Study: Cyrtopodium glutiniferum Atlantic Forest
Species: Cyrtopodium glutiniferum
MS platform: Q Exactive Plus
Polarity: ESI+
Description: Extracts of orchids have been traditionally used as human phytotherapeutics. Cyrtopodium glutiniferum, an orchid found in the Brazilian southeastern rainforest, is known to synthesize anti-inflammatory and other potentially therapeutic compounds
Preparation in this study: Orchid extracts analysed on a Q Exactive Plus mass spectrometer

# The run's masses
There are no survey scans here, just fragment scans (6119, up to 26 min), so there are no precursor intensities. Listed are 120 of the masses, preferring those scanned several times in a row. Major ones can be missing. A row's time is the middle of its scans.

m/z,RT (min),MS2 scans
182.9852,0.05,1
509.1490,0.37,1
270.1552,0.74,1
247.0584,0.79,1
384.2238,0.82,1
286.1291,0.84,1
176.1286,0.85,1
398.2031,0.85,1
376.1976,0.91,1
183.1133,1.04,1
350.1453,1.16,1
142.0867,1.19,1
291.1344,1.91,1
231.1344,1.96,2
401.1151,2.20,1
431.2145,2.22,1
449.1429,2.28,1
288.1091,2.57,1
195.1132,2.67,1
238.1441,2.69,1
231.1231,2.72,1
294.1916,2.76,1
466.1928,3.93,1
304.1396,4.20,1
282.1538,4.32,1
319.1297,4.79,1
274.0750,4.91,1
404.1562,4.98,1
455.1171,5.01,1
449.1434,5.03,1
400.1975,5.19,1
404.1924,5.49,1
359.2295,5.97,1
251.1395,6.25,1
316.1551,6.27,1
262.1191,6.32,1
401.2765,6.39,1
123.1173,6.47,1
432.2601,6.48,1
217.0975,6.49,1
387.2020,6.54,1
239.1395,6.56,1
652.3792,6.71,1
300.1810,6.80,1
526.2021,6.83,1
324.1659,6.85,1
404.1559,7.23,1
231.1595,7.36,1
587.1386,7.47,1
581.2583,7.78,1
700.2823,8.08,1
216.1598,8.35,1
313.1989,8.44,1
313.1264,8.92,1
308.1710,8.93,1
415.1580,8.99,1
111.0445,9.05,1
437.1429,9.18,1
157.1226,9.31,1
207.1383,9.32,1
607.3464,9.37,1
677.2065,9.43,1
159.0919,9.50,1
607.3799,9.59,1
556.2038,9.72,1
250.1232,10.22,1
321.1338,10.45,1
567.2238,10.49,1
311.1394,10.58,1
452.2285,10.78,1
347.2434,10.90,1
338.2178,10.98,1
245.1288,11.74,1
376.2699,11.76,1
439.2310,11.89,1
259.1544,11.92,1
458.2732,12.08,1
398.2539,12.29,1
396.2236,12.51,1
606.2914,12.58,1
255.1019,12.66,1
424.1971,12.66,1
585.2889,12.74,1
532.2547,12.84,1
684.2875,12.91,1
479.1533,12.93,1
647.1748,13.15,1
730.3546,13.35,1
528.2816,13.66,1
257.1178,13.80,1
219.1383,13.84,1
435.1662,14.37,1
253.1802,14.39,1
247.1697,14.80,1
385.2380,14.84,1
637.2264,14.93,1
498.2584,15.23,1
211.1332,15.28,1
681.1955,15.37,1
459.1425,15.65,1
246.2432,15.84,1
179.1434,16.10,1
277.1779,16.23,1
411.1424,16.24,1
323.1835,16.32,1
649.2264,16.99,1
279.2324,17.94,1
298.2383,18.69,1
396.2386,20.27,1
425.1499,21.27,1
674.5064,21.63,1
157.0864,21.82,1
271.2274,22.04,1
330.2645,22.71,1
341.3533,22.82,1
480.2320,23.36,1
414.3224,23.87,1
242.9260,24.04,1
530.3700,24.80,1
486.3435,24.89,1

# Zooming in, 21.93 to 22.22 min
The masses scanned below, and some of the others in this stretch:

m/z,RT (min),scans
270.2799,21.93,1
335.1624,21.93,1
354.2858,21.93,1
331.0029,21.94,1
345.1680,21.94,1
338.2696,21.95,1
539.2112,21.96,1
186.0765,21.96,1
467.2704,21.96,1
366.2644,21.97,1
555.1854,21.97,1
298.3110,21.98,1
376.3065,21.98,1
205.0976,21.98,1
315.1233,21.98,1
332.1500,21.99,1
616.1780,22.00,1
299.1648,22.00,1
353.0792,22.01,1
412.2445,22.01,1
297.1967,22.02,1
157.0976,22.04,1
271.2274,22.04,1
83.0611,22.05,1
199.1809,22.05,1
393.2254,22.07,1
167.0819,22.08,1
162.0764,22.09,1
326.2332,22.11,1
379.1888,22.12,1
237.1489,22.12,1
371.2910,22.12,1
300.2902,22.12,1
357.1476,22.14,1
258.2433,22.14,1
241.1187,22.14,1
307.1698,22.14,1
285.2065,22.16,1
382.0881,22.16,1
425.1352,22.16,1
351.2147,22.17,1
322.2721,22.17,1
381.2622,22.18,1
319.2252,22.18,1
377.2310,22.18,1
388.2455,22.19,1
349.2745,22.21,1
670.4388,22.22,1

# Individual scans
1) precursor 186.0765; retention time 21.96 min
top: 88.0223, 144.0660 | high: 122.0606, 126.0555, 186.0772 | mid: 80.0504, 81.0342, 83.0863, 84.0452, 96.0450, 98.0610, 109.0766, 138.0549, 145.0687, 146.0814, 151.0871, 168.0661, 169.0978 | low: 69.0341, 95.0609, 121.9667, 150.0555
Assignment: Ion formula C8H12NO4+; adduct and structure open.
Annotated peaks:
- 186.0772 = C8H12NO4+ precursor
- 168.0661 = C8H10NO3+ (loss of H2O)
- 150.0555 = C8H8NO2+ (loss of 2 H2O)
- 144.0660 = C6H10NO3+ (loss of C2H2O)
- 138.0549 = C7H8NO2+ (loss of CH4O2)
- 126.0555 = C6H8NO2+ (loss of C2H4O2)
- 122.0606 = C7H8NO+ (loss of CH2O2 + H2O)
- 98.0610 = C5H8NO+ (loss of C3H4O3)
- 96.0450 = C5H6NO+ (loss of C3H6O3)
- 84.0452 = C4H6NO+
- 83.0863 = C6H11+
- 81.0342 = C5H5O+
- 80.0504 = C5H6N+
- 69.0341 = C4H5O+
Ranked candidates:
- N-Acetyl-D-Mannosamine, CC(=O)NC(C=O)C(O)C(O)C(O)CO as [M+H-2H2O]+, p=22%
- 2-Acetamidoglucal, CC(=O)NC1=COC(CO)C(O)C1O as [M+H-H2O]+, p=6%
- CC(=O)NC1C2OCC(O2)C(O)C1O as [M+H-H2O]+, p=4%
- not listed, p=68%

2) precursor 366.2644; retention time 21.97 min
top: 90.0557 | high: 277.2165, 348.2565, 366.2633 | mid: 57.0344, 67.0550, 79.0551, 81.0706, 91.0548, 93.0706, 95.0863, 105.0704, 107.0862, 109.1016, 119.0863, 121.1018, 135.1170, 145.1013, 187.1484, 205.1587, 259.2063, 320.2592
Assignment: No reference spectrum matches. Formula: undetermined. Precursor loses CH2O2 to 320.2592. Small ions: 121.1018 C9H13+, 119.0863 C9H11+, 109.1016 C8H13+, 107.0862 C8H11+, 105.0704 C8H9+, 95.0863 C7H11+, 93.0706 C7H9+, 91.0548 C7H7+, 90.0557 C3H8NO2+, 81.0706 C6H9+, 79.0551 C6H7+, 67.0550 C5H7+.

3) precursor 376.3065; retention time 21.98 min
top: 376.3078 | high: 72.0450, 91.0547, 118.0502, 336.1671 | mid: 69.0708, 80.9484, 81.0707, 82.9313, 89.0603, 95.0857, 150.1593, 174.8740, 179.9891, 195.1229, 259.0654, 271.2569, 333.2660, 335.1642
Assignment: C20H42NO5+; most likely C20H41NO5 as [M+H]+. No structure assigned. This scan alone may not settle the call.
Annotated peaks:
- 376.3078 = C20H42NO5+ precursor
- 333.2660 = C18H37O5+ (loss of C2H5N)
- 195.1229 = C8H19O5+
- 118.0502 = C4H8NO3+
- 95.0857 = C7H11+
- 91.0547 = C7H7+
- 81.0707 = C6H9+
- 72.0450 = C3H6NO+
- 69.0708 = C5H9+
Ranked candidates for C20H41NO5 [M+H]+:
- CCCCCCCCCCCCCCC(O)C(O)C(CO)NCC(=O)O (in silico), p=17%
- not listed, p=83%

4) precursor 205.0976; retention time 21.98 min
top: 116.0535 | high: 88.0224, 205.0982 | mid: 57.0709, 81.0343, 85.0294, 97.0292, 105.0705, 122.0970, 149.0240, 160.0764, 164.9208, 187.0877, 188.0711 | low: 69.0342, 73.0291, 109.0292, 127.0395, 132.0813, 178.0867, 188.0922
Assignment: Best ion formula, uncertain: C11H13N2O2+.

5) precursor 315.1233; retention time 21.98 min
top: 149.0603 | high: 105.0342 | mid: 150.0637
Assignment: [M+H]+ of C18H18O5, probably Diethylene glycol dibenzoate, O=C(OCCOCCOC(=O)c1ccccc1)c1ccccc1.
Annotated peaks:
- 149.0603 = C9H9O2+
- 105.0342 = C7H5O+ benzoyl
Ranked candidates for C18H18O5 [M+H]+:
- Diethylene glycol dibenzoate, O=C(OCCOCCOC(=O)c1ccccc1)c1ccccc1, p=84%
- not listed, p=16%

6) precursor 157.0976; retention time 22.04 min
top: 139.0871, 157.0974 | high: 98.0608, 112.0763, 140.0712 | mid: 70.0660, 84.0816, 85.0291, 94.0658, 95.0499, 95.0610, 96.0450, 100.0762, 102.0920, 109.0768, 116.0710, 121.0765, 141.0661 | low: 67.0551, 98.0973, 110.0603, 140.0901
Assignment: Ion formula C7H13N2O2+; adduct and structure open.
Annotated peaks:
- 157.0974 = C7H13N2O2+ precursor
- 141.0661 = C6H9N2O2+ (loss of CH4)
- 140.0712 = C7H10NO2+ (loss of NH3)
- 139.0871 = C7H11N2O+ (loss of H2O)
- 121.0765 = C7H9N2+ (loss of 2 H2O)
- 116.0710 = C5H10NO2+ (loss of C2H3N)
- 112.0763 = C6H10NO+ (loss of CH3NO)
- 110.0603 = C6H8NO+ (loss of CH5NO)
- 109.0768 = C6H9N2+ (loss of CH4O2)
- 102.0920 = C5H12NO+ (loss of C2HNO)
- 100.0762 = C5H10NO+ (loss of C2H3NO)
- 98.0973 = C6H12N+ (loss of CHNO2)
- 98.0608 = C5H8NO+ (loss of C2H5NO)
- 96.0450 = C5H6NO+ (loss of C2H7NO)
- 95.0610 = C5H7N2+ (loss of C2H6O2)
- 95.0499 = C6H7O+ (loss of CH6N2O)
- 94.0658 = C6H8N+ (loss of CH5NO2)
- 85.0291 = C4H5O2+ (loss of C3H8N2)
- 84.0816 = C5H10N+ (loss of C2H3NO2)
- 70.0660 = C4H8N+ (loss of C3H5NO2)
- 67.0551 = C5H7+ (loss of C2H6N2O2)

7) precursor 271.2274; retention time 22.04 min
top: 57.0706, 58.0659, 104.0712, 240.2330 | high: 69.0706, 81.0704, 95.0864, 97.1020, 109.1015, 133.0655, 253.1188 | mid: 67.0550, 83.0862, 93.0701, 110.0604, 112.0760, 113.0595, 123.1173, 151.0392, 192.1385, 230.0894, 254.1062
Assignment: Best ion formula, uncertain: C16H31O3+.

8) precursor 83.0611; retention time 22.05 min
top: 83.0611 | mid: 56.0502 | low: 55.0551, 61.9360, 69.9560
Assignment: Best ion formula, uncertain: C4H7N2+.
Annotated peaks:
- 83.0611 = C4H7N2+ precursor
- 56.0502 = C3H6N+ (loss of HCN)
Ranked candidates for C4H6N2 [M+H]+:
- Fomepizole, Cc1cn[nH]c1, p=12%
- 4-methylimidazole, Cc1cnc[nH]1, p=6%
- 1-Methylimidazole, Cn1ccnc1, p=5%
- 2-Methylimidazole, Cc1ncc[nH]1, p=4%
- not listed, p=73%

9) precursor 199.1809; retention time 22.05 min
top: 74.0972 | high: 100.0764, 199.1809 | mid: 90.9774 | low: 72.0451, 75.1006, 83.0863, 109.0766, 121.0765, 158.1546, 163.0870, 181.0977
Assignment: C11H23N2O+; most likely C11H22N2O as [M+H]+. No structure assigned.
Annotated peaks:
- 199.1809 = C11H23N2O+ precursor
- 158.1546 = C9H20NO+ (loss of C2H3N)
- 109.0766 = C6H9N2+
- 100.0764 = C5H10NO+ (loss of C6H13N)
- 83.0863 = C6H11+
- 74.0972 = C4H12N+
- 72.0451 = C3H6NO+
Ranked candidates for C11H22N2O [M+H]+:
- 3-cyclohexyl-1,1-diethylurea, CCN(CC)C(=O)NC1CCCCC1, p=17%
- 3-(cyclopentylmethyl)-1,1-diethylurea, CCN(CC)C(=O)NCC1CCCC1, p=5%
- not listed, p=78%

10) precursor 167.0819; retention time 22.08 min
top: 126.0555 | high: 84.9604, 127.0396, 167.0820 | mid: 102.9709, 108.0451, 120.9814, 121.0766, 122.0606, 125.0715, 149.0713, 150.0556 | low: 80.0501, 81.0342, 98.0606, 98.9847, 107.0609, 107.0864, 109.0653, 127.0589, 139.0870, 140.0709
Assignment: Ion formula C8H11N2O2+; adduct and structure open.
Annotated peaks:
- 167.0820 = C8H11N2O2+ precursor
- 150.0556 = C8H8NO2+ (loss of NH3)
- 149.0713 = C8H9N2O+ (loss of H2O)
- 140.0709 = C7H10NO2+ (loss of HCN)
- 139.0870 = C7H11N2O+ (loss of CO)
- 126.0555 = C6H8NO2+ (loss of C2H3N)
- 125.0715 = C6H9N2O+ (loss of C2H2O)
- 122.0606 = C7H8NO+ (loss of CH3NO)
- 121.0766 = C7H9N2+ (loss of CH2O2)
- 109.0653 = C7H9O+ (loss of CH2N2O)
- 108.0451 = C6H6NO+ (loss of C2H5NO)
- 107.0609 = C6H7N2+ (loss of C2H4O2)
- 98.0606 = C5H8NO+ (loss of C3H3NO)
- 81.0342 = C5H5O+ (loss of C3H6N2O)
- 80.0501 = C5H6N+ (loss of C3H5NO2)

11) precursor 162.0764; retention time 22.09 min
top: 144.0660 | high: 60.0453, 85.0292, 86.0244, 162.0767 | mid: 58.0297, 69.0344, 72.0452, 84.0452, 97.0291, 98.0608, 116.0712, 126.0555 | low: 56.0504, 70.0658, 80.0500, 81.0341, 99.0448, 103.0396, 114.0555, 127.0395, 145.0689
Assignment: Ion formula C6H12NO4+; adduct and structure open.
Annotated peaks:
- 162.0767 = C6H12NO4+ precursor
- 144.0660 = C6H10NO3+ (loss of H2O)
- 127.0395 = C6H7O3+ (loss of H2O + NH3)
- 126.0555 = C6H8NO2+ (loss of 2 H2O)
- 116.0712 = C5H10NO2+ (loss of CH2O2)
- 114.0555 = C5H8NO2+ (loss of CH4O2)
- 103.0396 = C4H7O3+ (loss of C2H5NO)
- 99.0448 = C5H7O2+ (loss of CH5NO2)
- 98.0608 = C5H8NO+ (loss of CH2O2 + H2O)
- 97.0291 = C5H5O2+
- 86.0244 = C3H4NO2+ (loss of C3H8O2)
- 85.0292 = C4H5O2+ (loss of C2H7NO2)
- 84.0452 = C4H6NO+ (loss of C2H6O3)
- 81.0341 = C5H5O+
- 80.0500 = C5H6N+
- 72.0452 = C3H6NO+ (loss of C3H6O3)
- 70.0658 = C4H8N+ (loss of C2H4O4)
- 69.0344 = C4H5O+ (loss of C2H7NO3)
- 60.0453 = C2H6NO+
- 58.0297 = C2H4NO+
- 56.0504 = C3H6N+
Ranked candidates:
- 2-amino-3,4,5,6-tetrahydroxyhexanal, NC(C=O)C(O)C(O)C(O)CO as [M+H-H2O]+, p=11%
- Glucosamine, NC1C(O)OC(CO)C(O)C1O as [M+H-H2O]+, p=5%
- 3-amino-2,3-dideoxy-scyllo-inosose, NC1CC(=O)C(O)C(O)C1O as [M+H]+, p=3%
- not listed, p=81%

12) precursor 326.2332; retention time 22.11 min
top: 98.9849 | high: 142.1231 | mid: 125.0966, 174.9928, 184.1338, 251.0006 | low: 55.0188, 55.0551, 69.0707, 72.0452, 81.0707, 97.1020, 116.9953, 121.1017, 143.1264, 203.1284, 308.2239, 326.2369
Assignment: Best ion formula, uncertain: C18H32NO4+. Another ion of the same compound would help confirm this. Much of the strong signal is not assigned to this ion.

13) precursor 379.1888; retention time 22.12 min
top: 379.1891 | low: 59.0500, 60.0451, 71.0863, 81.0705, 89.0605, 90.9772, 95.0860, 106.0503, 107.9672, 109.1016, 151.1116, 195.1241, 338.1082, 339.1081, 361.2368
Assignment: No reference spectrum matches. Formula: undetermined. Small ions: 109.1016 C8H13+, 106.0503 C3H8NO3+, 95.0860 C7H11+, 89.0605 C4H9O2+, 81.0705 C6H9+, 71.0863 C5H11+, 60.0451 C2H6NO+. Commonly read as 89.0605 (polyethylene glycol unit), though other structures fit.

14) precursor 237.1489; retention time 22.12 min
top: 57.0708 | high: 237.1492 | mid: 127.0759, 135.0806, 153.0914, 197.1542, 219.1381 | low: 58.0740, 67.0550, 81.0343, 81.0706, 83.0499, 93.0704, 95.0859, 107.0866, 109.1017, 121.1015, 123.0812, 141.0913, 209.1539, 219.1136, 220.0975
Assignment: Ion formula C14H21O3+; adduct and structure open.
Annotated peaks:
- 237.1492 = C14H21O3+ precursor
- 209.1539 = C13H21O2+ (loss of CO)
- 153.0914 = C9H13O2+ (loss of C5H8O)
- 141.0913 = C8H13O2+ (loss of C6H8O)
- 135.0806 = C9H11O+
- 127.0759 = C7H11O2+
- 123.0812 = C8H11O+
- 109.1017 = C8H13+
- 107.0866 = C8H11+
- 95.0859 = C7H11+
- 93.0704 = C7H9+
- 81.0706 = C6H9+
- 81.0343 = C5H5O+
- 67.0550 = C5H7+
- 57.0708 = C4H9+

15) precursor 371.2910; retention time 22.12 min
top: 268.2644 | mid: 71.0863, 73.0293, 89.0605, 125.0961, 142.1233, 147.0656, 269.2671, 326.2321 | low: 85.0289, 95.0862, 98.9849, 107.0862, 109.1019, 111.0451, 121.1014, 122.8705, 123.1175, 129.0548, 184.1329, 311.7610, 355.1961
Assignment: Best ion formula, uncertain: C20H39N2O4+.
Annotated peaks:
- 268.2644 = C17H34NO+
- 147.0656 = C6H11O4+
- 142.1233 = C8H16NO+
- 129.0548 = C6H9O3+
- 125.0961 = C8H13O+
- 123.1175 = C9H15+
- 121.1014 = C9H13+
- 111.0451 = C6H7O2+
- 109.1019 = C8H13+
- 107.0862 = C8H11+
- 95.0862 = C7H11+
- 85.0289 = C4H5O2+
- 73.0293 = C3H5O2+
- 71.0863 = C5H11+

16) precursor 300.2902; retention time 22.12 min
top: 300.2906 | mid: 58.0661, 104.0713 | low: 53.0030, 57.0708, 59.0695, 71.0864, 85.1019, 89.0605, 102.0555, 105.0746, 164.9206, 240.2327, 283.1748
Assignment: Ion formula C18H38NO2+; adduct and structure open.
Annotated peaks:
- 300.2906 = C18H38NO2+ precursor
- 240.2327 = C15H30NO+ (loss of C3H8O)
- 104.0713 = C4H10NO2+
- 85.1019 = C6H13+
- 71.0864 = C5H11+
- 58.0661 = C3H8N+
- 57.0708 = C4H9+
Ranked candidates:
- laurcetium, CCCCCCCCCCCC[N+](C)(C)CC(=O)OCC as [M]+, p=6%
- carboxymethyl-dimethyl-tetradecylazanium, CCCCCCCCCCCCCC[N+](C)(C)CC(=O)O as [M+H]+, p=4%
- not listed, p=90%

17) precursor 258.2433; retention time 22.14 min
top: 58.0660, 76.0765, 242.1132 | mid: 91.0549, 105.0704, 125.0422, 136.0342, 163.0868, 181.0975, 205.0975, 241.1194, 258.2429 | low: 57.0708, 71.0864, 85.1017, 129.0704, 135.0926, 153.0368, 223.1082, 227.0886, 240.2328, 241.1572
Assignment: C15H32NO2+; most likely C15H31NO2 as [M+H]+. No structure assigned.

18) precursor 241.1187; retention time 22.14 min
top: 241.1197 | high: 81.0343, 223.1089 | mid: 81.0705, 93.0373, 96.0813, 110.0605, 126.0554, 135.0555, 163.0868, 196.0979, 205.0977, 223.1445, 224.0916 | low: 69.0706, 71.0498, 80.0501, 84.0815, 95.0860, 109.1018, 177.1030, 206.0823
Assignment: Ion formula C11H17N2O4+; adduct and structure open.
Annotated peaks:
- 241.1197 = C11H17N2O4+ precursor
- 223.1089 = C11H15N2O3+ (loss of H2O)
- 206.0823 = C11H12NO3+ (loss of H2O + NH3)
- 205.0977 = C11H13N2O2+ (loss of 2 H2O)
- 196.0979 = C10H14NO3+ (loss of CH3NO)
- 177.1030 = C10H13N2O+ (loss of CH2O2 + H2O)
- 163.0868 = C9H11N2O+ (loss of C2H6O3)
- 135.0555 = C7H7N2O+
- 126.0554 = C6H8NO2+
- 110.0605 = C6H8NO+
- 109.1018 = C8H13+
- 96.0813 = C6H10N+
- 95.0860 = C7H11+
- 84.0815 = C5H10N+
- 81.0705 = C6H9+
- 81.0343 = C5H5O+
- 80.0501 = C5H6N+
- 71.0498 = C4H7O+
- 69.0706 = C5H9+

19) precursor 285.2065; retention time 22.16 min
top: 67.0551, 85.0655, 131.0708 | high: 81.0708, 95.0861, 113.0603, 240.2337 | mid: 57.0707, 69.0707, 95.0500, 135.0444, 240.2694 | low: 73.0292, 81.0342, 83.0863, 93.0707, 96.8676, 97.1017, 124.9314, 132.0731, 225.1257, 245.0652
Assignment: Ion formula C16H29O4+; adduct and structure open.
Annotated peaks:
- 135.0444 = C8H7O2+
- 131.0708 = C6H11O3+
- 113.0603 = C6H9O2+
- 97.1017 = C7H13+
- 95.0861 = C7H11+
- 95.0500 = C6H7O+
- 93.0707 = C7H9+
- 85.0655 = C5H9O+
- 83.0863 = C6H11+
- 81.0708 = C6H9+
- 81.0342 = C5H5O+
- 73.0292 = C3H5O2+
- 69.0707 = C5H9+
- 67.0551 = C5H7+
- 57.0707 = C4H9+

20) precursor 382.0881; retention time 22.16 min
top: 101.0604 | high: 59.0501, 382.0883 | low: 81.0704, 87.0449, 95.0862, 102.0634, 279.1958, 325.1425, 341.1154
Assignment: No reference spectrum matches. Formula: undetermined. Small ions: 101.0604 C5H9O2+, 81.0704 C6H9+.

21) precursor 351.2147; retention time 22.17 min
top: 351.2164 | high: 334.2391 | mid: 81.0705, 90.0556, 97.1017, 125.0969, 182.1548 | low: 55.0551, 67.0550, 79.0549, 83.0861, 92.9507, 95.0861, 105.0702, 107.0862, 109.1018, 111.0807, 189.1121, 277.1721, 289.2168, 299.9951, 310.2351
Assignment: Best ion formula, uncertain: C18H32NaO5+. Another ion of the same compound would help confirm this.
Annotated peaks:
- 351.2164 = C18H32NaO5+ precursor
- 125.0969 = C8H13O+
- 111.0807 = C7H11O+
- 109.1018 = C8H13+
- 107.0862 = C8H11+
- 105.0702 = C8H9+
- 97.1017 = C7H13+
- 95.0861 = C7H11+
- 83.0861 = C6H11+
- 81.0705 = C6H9+
- 79.0549 = C6H7+
- 67.0550 = C5H7+
- 55.0551 = C4H7+

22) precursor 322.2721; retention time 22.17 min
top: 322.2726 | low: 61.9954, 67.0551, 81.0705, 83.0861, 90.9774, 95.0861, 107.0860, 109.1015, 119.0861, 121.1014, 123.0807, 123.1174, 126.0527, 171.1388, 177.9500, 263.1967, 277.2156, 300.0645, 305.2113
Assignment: A weak lead: SPB 18:1;O2, C18H37NO2, [M+Na]+. Another ion of the same compound would help confirm this.
Annotated peaks:
- 322.2726 = C18H37NNaO2+ precursor
- 277.2156 = C16H30NaO2+ (loss of C2H7N)
- 171.1388 = C10H19O2+
- 126.0527 = C4H9NNaO2+
- 123.1174 = C9H15+
- 123.0807 = C8H11O+
- 121.1014 = C9H13+
- 119.0861 = C9H11+
- 109.1015 = C8H13+
- 107.0860 = C8H11+
- 95.0861 = C7H11+
- 83.0861 = C6H11+
- 81.0705 = C6H9+
- 67.0551 = C5H7+

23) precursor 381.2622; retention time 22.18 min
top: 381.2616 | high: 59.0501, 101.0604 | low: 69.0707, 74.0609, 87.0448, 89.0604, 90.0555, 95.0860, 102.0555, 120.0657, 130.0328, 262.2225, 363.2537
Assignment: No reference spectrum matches. Formula: undetermined. Small ions: 120.0657 C4H10NO3+, 101.0604 C5H9O2+, 89.0604 C4H9O2+.

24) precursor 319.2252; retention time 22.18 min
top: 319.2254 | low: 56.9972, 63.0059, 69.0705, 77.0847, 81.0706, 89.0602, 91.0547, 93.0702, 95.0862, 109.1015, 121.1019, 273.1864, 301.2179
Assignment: Best ion formula, uncertain: C18H32NaO3+. This scan alone may not settle the call.
Annotated peaks:
- 319.2254 = C18H32NaO3+ precursor
- 121.1019 = C9H13+
- 109.1015 = C8H13+
- 95.0862 = C7H11+
- 93.0702 = C7H9+
- 91.0547 = C7H7+
- 81.0706 = C6H9+
- 69.0705 = C5H9+
- 56.9972 = C2HO2+

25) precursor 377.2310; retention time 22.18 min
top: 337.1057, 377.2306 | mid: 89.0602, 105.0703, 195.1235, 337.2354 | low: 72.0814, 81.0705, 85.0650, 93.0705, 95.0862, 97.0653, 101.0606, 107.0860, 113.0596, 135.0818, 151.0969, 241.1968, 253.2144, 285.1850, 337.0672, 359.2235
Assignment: C20H34NaO5+; most likely C20H34O5 as [M+Na]+. No structure assigned.

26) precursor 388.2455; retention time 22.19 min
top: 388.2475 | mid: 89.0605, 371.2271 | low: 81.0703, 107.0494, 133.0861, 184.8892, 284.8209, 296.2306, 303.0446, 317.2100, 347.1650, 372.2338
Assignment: Best ion formula, uncertain: C21H35NNaO4+. Another ion of the same compound would help confirm this.
Annotated peaks:
- 388.2475 = C21H35NNaO4+ precursor
- 317.2100 = C18H30NaO3+ (loss of C3H5NO)
- 107.0494 = C7H7O+
- 81.0703 = C6H9+

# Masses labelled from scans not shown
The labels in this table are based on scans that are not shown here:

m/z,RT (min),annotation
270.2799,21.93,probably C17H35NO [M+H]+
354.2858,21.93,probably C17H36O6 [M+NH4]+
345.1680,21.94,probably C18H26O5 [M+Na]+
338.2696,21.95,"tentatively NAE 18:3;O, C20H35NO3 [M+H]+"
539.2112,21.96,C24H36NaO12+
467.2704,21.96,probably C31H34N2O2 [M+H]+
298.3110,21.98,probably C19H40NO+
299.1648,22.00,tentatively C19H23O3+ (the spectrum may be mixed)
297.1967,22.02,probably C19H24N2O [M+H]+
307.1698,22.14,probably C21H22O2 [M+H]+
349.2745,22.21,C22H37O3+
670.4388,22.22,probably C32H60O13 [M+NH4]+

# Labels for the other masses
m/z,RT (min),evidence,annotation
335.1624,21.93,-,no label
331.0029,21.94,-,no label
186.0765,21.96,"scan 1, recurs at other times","C8H12NO4+ (perhaps background, or a peak's tail)"
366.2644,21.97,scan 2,no label
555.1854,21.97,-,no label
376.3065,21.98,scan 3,probably C20H41NO5 [M+H]+
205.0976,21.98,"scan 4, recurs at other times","tentatively C11H13N2O2+ (perhaps background, or a peak's tail)"
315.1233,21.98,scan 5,"likely Diethylene glycol dibenzoate, C18H18O5 [M+H]+, usually a lab contaminant"
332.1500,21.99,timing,"probably [M+NH4]+ of the molecule that gives 315.1233 (likely Diethylene glycol dibenzoate), usually a lab contaminant"
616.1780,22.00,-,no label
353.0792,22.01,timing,"probably [M+K]+ of the molecule that gives 315.1233 (likely Diethylene glycol dibenzoate), usually a lab contaminant"
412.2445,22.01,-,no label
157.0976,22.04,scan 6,C7H13N2O2+
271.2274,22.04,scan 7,tentatively C16H31O3+
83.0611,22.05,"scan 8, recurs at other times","tentatively C4H7N2+ (perhaps background, or a peak's tail)"
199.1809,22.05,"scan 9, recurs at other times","probably C11H22N2O [M+H]+ (perhaps background, or a peak's tail)"
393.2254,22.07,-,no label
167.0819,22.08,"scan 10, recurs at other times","C8H11N2O2+ (perhaps background, or a peak's tail)"
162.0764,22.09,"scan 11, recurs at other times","C6H12NO4+ (perhaps background, or a peak's tail)"
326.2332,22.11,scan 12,tentatively C18H32NO4+ (the spectrum may be mixed)
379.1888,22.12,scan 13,no label
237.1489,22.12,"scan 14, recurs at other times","C14H21O3+ (perhaps background, or a peak's tail)"
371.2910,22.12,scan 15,tentatively C20H39N2O4+
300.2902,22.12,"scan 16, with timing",probably [M+H]+ of the molecule that gives 322.2721 (tentatively SPB 18:1;O2)
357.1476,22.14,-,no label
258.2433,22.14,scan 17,probably C15H31NO2 [M+H]+
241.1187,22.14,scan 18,C11H17N2O4+
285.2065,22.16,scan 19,C16H29O4+
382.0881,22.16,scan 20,no label
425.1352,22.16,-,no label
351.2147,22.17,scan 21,tentatively C18H32NaO5+
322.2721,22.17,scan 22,"tentatively SPB 18:1;O2, C18H37NO2 [M+Na]+"
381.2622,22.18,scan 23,no label
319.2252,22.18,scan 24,tentatively C18H32NaO3+
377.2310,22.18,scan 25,probably C20H34O5 [M+Na]+
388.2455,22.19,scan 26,tentatively C21H35NNaO4+

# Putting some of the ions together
- At 21.98 min, 3 masses probably come from one molecule, likely Diethylene glycol dibenzoate (C18H18O5), usually a lab contaminant: 315.1233 [M+H]+, 332.1500 [M+NH4]+ and 353.0792 [M+K]+.
- At 22.17 min, 2 masses probably come from one molecule, tentatively SPB 18:1;O2 (C18H37NO2): 322.2721 [M+Na]+ and 300.2902 [M+H]+.